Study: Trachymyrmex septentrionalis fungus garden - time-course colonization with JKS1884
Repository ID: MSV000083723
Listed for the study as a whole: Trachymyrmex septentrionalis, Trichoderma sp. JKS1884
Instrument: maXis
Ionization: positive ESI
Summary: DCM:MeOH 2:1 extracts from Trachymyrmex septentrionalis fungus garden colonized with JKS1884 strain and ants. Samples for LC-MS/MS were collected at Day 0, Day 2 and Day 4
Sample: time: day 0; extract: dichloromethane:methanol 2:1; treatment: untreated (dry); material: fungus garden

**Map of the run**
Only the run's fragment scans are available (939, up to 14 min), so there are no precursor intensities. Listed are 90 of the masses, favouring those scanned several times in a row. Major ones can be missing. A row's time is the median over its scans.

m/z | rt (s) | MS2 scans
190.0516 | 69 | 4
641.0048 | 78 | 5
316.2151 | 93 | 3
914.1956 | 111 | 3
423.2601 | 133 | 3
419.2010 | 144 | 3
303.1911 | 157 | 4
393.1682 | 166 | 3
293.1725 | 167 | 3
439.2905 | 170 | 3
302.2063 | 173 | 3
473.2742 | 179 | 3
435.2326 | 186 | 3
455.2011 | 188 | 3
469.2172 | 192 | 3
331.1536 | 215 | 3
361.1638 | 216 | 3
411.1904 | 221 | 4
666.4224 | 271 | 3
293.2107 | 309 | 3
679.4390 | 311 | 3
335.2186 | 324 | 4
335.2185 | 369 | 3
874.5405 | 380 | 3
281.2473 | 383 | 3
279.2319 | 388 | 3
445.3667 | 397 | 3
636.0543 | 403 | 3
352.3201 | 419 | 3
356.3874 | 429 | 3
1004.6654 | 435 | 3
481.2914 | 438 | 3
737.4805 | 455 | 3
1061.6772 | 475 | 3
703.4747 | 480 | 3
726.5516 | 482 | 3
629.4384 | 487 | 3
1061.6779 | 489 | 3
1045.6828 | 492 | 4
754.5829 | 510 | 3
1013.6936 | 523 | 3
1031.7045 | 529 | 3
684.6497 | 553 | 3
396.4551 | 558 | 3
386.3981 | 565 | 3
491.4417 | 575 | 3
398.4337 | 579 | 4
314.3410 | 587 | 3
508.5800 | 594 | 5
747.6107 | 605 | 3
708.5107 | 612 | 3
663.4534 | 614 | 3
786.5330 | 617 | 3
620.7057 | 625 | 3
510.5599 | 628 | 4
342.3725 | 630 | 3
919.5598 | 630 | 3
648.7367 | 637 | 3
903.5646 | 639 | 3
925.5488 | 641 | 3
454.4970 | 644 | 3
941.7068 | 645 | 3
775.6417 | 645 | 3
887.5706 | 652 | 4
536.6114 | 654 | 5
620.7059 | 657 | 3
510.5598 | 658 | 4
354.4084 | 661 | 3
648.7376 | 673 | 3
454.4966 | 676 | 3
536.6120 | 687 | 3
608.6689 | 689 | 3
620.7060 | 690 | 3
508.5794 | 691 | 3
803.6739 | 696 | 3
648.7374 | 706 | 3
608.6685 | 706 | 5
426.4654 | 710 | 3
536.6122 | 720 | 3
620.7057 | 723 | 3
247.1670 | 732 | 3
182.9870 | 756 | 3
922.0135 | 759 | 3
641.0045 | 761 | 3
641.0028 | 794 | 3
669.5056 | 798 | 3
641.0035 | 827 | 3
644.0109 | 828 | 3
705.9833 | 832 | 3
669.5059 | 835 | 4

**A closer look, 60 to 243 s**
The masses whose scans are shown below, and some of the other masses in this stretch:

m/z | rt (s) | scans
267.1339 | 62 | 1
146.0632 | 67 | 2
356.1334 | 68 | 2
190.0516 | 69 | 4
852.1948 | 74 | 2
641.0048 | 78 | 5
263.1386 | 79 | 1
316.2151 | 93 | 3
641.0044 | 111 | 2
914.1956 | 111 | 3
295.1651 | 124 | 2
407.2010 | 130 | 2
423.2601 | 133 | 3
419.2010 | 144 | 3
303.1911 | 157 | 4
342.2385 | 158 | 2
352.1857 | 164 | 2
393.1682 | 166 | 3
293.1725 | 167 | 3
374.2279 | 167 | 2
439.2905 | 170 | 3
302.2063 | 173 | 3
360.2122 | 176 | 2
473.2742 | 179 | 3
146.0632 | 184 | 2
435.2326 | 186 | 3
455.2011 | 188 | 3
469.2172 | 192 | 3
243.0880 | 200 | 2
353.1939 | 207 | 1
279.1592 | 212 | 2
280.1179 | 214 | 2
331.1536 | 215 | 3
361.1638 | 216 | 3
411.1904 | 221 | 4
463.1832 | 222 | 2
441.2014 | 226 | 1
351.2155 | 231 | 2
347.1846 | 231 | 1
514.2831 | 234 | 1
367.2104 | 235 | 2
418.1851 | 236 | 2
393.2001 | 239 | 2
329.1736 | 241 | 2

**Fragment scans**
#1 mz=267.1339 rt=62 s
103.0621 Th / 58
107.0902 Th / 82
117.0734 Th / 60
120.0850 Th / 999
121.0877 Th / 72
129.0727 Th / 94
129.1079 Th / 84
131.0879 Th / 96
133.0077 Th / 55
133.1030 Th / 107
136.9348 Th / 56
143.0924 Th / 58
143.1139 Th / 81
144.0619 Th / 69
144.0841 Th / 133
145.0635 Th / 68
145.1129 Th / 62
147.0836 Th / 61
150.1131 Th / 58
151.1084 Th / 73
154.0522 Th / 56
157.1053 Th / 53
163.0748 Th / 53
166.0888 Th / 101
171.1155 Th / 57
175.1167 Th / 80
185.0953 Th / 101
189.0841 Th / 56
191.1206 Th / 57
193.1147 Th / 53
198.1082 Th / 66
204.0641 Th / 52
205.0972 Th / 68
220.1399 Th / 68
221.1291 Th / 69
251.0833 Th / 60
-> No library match. No confident formula. Low-mass fragments fit 151.1084 C5H15N2O3+, 150.1131 C6H16NO3+, 143.0924 C5H11N4O+.

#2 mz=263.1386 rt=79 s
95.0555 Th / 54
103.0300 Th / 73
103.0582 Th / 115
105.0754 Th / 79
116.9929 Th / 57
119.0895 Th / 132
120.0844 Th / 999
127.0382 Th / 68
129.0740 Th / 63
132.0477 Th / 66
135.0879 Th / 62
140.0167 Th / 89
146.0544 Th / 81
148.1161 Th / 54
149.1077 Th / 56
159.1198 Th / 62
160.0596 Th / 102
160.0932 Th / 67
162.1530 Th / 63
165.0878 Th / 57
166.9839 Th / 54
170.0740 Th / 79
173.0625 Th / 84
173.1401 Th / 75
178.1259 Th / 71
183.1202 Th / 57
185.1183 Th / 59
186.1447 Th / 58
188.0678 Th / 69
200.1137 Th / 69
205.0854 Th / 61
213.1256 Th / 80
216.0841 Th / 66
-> Likely formula C14H18N2O3 ([M+H]+, ion C14H19N2O3+). Some main peaks are unassigned, so the spectrum may be mixed.

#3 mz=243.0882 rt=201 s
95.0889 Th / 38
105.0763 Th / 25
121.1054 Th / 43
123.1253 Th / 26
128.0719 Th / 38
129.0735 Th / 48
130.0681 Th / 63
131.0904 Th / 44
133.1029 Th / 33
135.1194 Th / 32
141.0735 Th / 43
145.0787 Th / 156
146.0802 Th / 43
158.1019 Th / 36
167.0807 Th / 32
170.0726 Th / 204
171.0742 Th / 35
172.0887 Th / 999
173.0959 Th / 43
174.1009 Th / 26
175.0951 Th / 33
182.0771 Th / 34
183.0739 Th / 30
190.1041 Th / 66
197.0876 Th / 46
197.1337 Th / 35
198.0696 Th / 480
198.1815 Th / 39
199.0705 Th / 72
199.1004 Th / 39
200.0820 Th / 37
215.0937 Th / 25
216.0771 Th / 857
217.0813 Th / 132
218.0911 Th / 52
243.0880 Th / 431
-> Likely lumichrome, Cc1cc2nc3[nH]c(=O)[nH]c(=O)c3nc2cc1C (C12H10N4O2, [M+H]+). Confidence 0.83. Class: Pteridines and derivatives. A better scan would help confirm this.
Assigned peaks:
  170.0726: C10H8N3+ loss of C2H3NO2
  172.0887: C10H10N3+ loss of C2HNO2
  216.0771: C11H10N3O2+ loss of HCN
  243.0880: precursor
Possible structures for C12H10N4O2 [M+H]+ (probability):
  0.83 lumichrome, Cc1cc2nc3[nH]c(=O)[nH]c(=O)c3nc2cc1C
  0.17 none of these

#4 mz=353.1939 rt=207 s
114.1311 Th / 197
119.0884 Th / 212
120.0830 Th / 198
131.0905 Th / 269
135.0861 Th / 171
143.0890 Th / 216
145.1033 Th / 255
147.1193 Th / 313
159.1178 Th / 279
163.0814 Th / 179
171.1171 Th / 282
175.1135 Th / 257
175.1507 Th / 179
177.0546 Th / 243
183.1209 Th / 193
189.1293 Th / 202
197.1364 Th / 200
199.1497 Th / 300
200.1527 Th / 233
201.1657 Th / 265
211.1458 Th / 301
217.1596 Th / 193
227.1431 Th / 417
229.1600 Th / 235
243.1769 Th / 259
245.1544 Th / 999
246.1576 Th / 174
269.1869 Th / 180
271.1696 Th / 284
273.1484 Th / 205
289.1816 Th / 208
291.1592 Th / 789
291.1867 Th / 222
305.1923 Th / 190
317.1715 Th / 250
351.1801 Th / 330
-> Best ion formula, uncertain: C19H29O6+.

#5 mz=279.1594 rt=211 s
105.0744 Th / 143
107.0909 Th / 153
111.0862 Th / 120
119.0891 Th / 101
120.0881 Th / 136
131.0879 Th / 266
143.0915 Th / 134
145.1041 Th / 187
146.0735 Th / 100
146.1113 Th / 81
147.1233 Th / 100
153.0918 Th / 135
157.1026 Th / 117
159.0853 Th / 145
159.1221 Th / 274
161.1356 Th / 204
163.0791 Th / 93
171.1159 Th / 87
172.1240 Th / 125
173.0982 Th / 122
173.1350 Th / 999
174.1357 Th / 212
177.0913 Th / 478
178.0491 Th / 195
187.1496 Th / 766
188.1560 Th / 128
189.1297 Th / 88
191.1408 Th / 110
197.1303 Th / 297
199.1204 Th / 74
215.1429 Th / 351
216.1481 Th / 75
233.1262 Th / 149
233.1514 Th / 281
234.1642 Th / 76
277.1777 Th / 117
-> Best ion formula, uncertain: C16H23O4+. A better scan would help confirm this. Some main peaks are unassigned, so the spectrum may be mixed.

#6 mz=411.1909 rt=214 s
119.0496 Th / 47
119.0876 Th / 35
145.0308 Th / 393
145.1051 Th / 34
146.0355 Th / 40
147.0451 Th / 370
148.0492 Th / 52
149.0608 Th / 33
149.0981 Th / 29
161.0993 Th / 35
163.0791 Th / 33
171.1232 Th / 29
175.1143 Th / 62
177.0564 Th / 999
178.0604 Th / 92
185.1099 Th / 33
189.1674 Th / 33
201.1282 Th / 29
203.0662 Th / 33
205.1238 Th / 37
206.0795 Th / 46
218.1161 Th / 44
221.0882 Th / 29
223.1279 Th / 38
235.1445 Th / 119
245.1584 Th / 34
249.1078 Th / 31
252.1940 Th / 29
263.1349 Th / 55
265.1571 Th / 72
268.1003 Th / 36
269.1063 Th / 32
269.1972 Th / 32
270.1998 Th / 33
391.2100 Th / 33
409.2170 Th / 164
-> Likely COc1cc(C=CC(=O)NCCCCNC(=O)C=Cc2ccc(O)cc2)ccc1O (C23H26N2O5, [M+H]+). Confidence 0.75. Class: Cinnamic acids and derivatives.
Assigned peaks:
  119.0496: C8H7O+ (*C=Cc1ccc(O)cc1)
  147.0451: C9H7O2+ coumaroyl acylium
  177.0564: C10H9O3+ feruloyl acylium
  235.1445: C13H19N2O2+ (*NCCCCNC(=O)C=Cc1ccc(O)cc1)
  265.1571: C14H21N2O3+
Possible structures for C23H26N2O5 [M+H]+ (probability):
  0.75 COc1cc(C=CC(=O)NCCCCNC(=O)C=Cc2ccc(O)cc2)ccc1O
  0.25 none of these

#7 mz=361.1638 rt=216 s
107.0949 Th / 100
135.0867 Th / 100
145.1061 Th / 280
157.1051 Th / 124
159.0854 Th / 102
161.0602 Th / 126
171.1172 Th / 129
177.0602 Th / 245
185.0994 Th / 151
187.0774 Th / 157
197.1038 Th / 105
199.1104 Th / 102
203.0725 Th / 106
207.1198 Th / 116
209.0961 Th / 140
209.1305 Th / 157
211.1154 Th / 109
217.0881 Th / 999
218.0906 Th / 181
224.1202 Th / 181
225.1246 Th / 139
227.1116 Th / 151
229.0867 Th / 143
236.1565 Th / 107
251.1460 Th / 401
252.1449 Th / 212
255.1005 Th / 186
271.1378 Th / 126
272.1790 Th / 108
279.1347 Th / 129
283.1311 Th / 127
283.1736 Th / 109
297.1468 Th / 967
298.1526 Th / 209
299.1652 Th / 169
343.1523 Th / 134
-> Likely formula C20H24O6 ([M+H]+, ion C20H25O6+).

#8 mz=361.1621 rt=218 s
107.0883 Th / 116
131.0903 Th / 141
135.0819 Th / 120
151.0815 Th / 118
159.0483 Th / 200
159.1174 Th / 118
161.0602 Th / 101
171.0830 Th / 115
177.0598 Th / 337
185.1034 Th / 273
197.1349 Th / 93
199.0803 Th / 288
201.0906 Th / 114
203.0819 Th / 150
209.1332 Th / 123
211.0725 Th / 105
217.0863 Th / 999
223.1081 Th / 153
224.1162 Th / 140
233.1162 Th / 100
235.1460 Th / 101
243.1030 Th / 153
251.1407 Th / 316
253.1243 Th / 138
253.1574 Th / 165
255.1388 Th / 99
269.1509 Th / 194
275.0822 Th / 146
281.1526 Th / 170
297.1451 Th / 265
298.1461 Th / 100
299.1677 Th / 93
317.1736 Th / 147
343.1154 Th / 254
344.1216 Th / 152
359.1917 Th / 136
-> Composition C20H25O6+; not identified further. A better scan would help confirm this. Some main peaks are unassigned, so the spectrum may be mixed.

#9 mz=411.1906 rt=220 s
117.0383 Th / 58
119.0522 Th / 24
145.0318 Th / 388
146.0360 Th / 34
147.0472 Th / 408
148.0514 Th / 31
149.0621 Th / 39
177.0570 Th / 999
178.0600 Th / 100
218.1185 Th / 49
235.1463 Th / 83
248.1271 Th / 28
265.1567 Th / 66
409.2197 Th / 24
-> Composition C23H27N2O5+; not identified further. A better scan would help confirm this.

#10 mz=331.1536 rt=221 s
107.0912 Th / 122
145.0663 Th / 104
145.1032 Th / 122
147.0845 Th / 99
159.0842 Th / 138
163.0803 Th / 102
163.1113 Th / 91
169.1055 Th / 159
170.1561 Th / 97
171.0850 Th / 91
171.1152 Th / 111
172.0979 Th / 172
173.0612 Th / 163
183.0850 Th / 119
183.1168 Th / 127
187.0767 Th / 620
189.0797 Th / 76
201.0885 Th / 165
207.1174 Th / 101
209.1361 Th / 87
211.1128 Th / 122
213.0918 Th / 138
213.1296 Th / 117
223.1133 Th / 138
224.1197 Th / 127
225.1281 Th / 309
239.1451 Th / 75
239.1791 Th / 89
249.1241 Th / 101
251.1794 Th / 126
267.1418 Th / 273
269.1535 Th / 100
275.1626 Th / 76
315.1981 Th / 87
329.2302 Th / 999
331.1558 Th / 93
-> Likely formula C19H22O5 ([M+H]+, ion C19H23O5+).

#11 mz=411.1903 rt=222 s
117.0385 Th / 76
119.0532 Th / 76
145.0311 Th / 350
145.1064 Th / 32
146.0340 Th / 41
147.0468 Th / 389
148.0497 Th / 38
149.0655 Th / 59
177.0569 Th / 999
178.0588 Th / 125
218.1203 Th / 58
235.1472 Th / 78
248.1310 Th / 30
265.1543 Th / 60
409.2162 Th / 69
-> Composition C23H27N2O5+; not identified further. A better scan would help confirm this.

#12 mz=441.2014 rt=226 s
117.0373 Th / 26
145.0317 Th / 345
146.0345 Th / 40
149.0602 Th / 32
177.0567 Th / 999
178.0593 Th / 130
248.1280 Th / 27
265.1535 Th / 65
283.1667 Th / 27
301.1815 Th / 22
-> [M+H]+ of C24H28N2O6: Diferuloyl putrescine, COc1cc(C=CC(=O)NCCCCNC(=O)C=Cc2ccc(O)c(OC)c2)ccc1O. Confidence 0.93. Class: Cinnamic acids and derivatives.
Assigned peaks:
  177.0567: C10H9O3+ feruloyl acylium
Possible structures for C24H28N2O6 [M+H]+ (probability):
  0.93 Diferuloyl putrescine, COc1cc(C=CC(=O)NCCCCNC(=O)C=Cc2ccc(O)c(OC)c2)ccc1O
  0.07 none of these

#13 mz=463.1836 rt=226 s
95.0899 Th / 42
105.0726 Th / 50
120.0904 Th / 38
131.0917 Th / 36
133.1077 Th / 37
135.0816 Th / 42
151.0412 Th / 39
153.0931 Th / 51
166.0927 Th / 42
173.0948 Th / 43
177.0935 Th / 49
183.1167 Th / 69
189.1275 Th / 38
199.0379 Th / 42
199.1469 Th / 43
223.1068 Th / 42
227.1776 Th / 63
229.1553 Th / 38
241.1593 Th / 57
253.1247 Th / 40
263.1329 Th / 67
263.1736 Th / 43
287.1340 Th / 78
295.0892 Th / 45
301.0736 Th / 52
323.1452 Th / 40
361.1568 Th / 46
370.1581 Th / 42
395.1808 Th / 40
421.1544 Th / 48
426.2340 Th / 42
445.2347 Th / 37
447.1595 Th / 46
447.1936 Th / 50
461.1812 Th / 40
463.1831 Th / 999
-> Appears at about the same time as scan 12, and together they fit one molecule, C24H28N2O6, as [M+H]+ there and [M+Na]+ here. So this ion is probably C24H28N2NaO6+.

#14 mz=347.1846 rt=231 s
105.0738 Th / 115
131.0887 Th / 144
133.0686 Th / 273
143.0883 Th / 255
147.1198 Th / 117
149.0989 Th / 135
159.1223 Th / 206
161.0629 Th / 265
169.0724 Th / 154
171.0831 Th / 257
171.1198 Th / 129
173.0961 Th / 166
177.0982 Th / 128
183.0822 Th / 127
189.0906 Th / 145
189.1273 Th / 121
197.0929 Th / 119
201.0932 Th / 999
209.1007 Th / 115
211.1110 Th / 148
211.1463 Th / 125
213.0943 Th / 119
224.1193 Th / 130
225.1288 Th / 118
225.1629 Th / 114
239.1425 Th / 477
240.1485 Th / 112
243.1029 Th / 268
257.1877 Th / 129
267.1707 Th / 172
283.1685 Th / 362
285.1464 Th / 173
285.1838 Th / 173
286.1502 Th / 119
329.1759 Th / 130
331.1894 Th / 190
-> Composition C20H27O5+; not identified further. A better scan would help confirm this.

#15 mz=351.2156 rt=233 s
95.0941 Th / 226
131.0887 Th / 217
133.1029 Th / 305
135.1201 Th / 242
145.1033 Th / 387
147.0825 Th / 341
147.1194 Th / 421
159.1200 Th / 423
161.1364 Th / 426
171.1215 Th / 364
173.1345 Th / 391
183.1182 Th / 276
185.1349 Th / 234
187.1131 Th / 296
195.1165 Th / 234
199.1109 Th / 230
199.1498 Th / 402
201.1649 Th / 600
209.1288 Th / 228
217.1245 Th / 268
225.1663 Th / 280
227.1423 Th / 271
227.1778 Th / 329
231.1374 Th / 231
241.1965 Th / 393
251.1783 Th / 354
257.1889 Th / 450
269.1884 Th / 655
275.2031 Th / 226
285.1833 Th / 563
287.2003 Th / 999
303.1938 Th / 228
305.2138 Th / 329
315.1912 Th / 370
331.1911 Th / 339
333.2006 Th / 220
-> Composition C20H31O5+; not identified further. A better scan would help confirm this.

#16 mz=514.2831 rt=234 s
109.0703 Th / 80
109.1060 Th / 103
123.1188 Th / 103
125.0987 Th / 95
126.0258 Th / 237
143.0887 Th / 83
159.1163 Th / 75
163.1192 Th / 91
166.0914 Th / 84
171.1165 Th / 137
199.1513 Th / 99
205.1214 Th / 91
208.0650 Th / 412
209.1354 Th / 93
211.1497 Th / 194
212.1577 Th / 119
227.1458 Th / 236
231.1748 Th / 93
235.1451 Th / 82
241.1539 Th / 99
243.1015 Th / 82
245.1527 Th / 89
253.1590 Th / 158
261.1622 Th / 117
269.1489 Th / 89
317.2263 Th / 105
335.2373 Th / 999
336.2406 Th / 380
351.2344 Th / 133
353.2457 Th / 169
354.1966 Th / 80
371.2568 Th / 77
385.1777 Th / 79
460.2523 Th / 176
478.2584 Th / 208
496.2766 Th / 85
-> Likely formula C26H43NO7S ([M+H]+, ion C26H44NO7S+). Confidence 0.90. Class: Steroids and steroid derivatives.
Assigned peaks:
  143.0887: C8H15S+
  166.0914: C6H16NO2S+
  171.1165: C13H15+
  199.1513: C12H23S+
  208.0650: C7H14NO4S+
  211.1497: C16H19+
  212.1577: C16H20+•
  231.1748: C16H23O+
  243.1015: C15H15O3+
  253.1590: C18H21O+
  317.2263: C24H29+
  335.2373: C24H31O+
  351.2344: C24H31O2+
  354.1966: C15H32NO6S+
  460.2523: C26H38NO4S+ loss of 3 H2O
  496.2766: C26H42NO6S+ loss of H2O
Possible structures for C26H43NO7S [M+H]+ (probability):
  0.49 7-oxo-taurodeoxycholate, CC(CCC(=O)NCCS(=O)(=O)O)C1CCC2C3C(=O)CC4CC(O)CCC4(C)C3CC(O)C12C
  0.03 CC(CCC(=O)NCCS(=O)(=O)O)C1CCC23C4C(CC(O)C12C)C1(C)CCC(O)CC1CC43O
  0.48 none of these

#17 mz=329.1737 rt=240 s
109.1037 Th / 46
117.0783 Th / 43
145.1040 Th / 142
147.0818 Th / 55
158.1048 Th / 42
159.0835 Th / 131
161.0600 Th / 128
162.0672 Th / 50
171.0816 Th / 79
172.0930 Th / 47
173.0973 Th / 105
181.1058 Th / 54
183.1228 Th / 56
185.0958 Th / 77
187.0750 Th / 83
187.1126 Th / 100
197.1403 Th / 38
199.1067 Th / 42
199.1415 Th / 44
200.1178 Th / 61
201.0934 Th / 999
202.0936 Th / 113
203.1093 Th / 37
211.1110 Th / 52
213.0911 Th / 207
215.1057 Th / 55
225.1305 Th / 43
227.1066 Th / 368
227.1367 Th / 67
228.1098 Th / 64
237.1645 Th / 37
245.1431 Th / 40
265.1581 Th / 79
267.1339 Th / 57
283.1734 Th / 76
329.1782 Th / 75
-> Likely formula C20H24O4 ([M+H]+, ion C20H25O4+). A better scan would help confirm this. Confidence 0.75.
Assigned peaks:
  147.0818: C10H11O+
  161.0600: C10H9O2+
  171.0816: C12H11O+
  173.0973: C12H13O+
  185.0958: C13H13O+
  187.0750: C12H11O2+
  187.1126: C13H15O+
  201.0934: C13H13O2+
  213.0911: C14H13O2+
  227.1066: C15H15O2+
  329.1782: precursor

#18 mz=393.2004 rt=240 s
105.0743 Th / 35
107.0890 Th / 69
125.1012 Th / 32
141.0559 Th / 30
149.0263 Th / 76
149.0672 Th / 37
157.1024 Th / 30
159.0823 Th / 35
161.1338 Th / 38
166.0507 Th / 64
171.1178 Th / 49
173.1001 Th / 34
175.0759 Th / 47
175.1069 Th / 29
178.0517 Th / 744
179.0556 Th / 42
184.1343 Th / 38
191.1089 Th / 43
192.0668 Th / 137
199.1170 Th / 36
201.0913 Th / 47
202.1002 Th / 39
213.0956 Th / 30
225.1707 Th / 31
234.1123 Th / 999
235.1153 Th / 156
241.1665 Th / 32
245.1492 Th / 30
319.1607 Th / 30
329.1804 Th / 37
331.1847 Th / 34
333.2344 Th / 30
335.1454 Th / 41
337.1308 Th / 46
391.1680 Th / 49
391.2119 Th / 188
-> Best ion formula, uncertain: C20H29N2O6+. Confidence 0.66.
Assigned peaks:
  166.0507: C8H8NO3+
  171.1178: C13H15+
  175.0759: C11H11O2+
  178.0517: C9H8NO3+
  191.1089: C12H15O2+
  192.0668: C10H10NO3+
  201.0913: C13H13O2+
  234.1123: C13H16NO3+

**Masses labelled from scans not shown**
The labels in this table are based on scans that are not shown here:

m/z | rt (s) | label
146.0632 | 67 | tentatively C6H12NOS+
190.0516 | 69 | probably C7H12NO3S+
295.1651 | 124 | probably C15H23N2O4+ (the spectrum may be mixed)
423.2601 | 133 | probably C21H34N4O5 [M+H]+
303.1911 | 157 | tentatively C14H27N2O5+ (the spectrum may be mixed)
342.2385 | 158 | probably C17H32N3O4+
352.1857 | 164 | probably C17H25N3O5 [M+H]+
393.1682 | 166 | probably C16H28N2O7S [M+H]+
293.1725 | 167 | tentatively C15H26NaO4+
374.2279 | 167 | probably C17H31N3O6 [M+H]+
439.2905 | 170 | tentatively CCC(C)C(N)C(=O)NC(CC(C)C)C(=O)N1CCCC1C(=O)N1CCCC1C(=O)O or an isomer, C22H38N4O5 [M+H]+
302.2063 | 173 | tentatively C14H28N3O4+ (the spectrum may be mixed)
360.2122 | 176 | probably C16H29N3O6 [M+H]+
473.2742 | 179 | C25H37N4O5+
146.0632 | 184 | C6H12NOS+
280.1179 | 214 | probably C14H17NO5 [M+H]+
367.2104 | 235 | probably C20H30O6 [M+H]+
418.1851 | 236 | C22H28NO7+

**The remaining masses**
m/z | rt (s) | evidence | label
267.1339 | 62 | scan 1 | unassigned
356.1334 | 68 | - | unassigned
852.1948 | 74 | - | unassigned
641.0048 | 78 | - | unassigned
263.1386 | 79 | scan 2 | probably C14H18N2O3 [M+H]+ (the spectrum may be mixed)
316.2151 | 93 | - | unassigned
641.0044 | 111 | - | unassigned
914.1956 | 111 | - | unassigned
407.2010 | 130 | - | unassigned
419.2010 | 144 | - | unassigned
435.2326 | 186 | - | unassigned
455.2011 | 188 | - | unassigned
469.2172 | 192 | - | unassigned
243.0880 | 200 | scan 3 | likely lumichrome, C12H10N4O2 [M+H]+
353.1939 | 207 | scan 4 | tentatively C19H29O6+
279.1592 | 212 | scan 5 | tentatively C16H23O4+ (the spectrum may be mixed)
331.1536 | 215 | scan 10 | probably C19H22O5 [M+H]+
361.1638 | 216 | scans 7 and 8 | probably C20H24O6 [M+H]+
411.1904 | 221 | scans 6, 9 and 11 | likely COc1cc(C=CC(=O)NCCCCNC(=O)C=Cc2ccc(O)cc2)ccc1O, C23H26N2O5 [M+H]+
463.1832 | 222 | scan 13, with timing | probably [M+Na]+ of the molecule that gives 441.2014 (Diferuloyl putrescine)
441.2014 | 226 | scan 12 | Diferuloyl putrescine, C24H28N2O6 [M+H]+
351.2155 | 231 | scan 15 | probably C20H31O5+
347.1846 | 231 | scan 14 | probably C20H27O5+
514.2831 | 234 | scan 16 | probably C26H43NO7S [M+H]+
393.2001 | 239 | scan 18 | tentatively C20H29N2O6+
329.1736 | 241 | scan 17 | probably C20H24O4 [M+H]+

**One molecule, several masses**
- At 226 s, 2 masses probably come from one molecule, Diferuloyl putrescine (C24H28N2O6): 441.2014 [M+H]+ and 463.1832 [M+Na]+.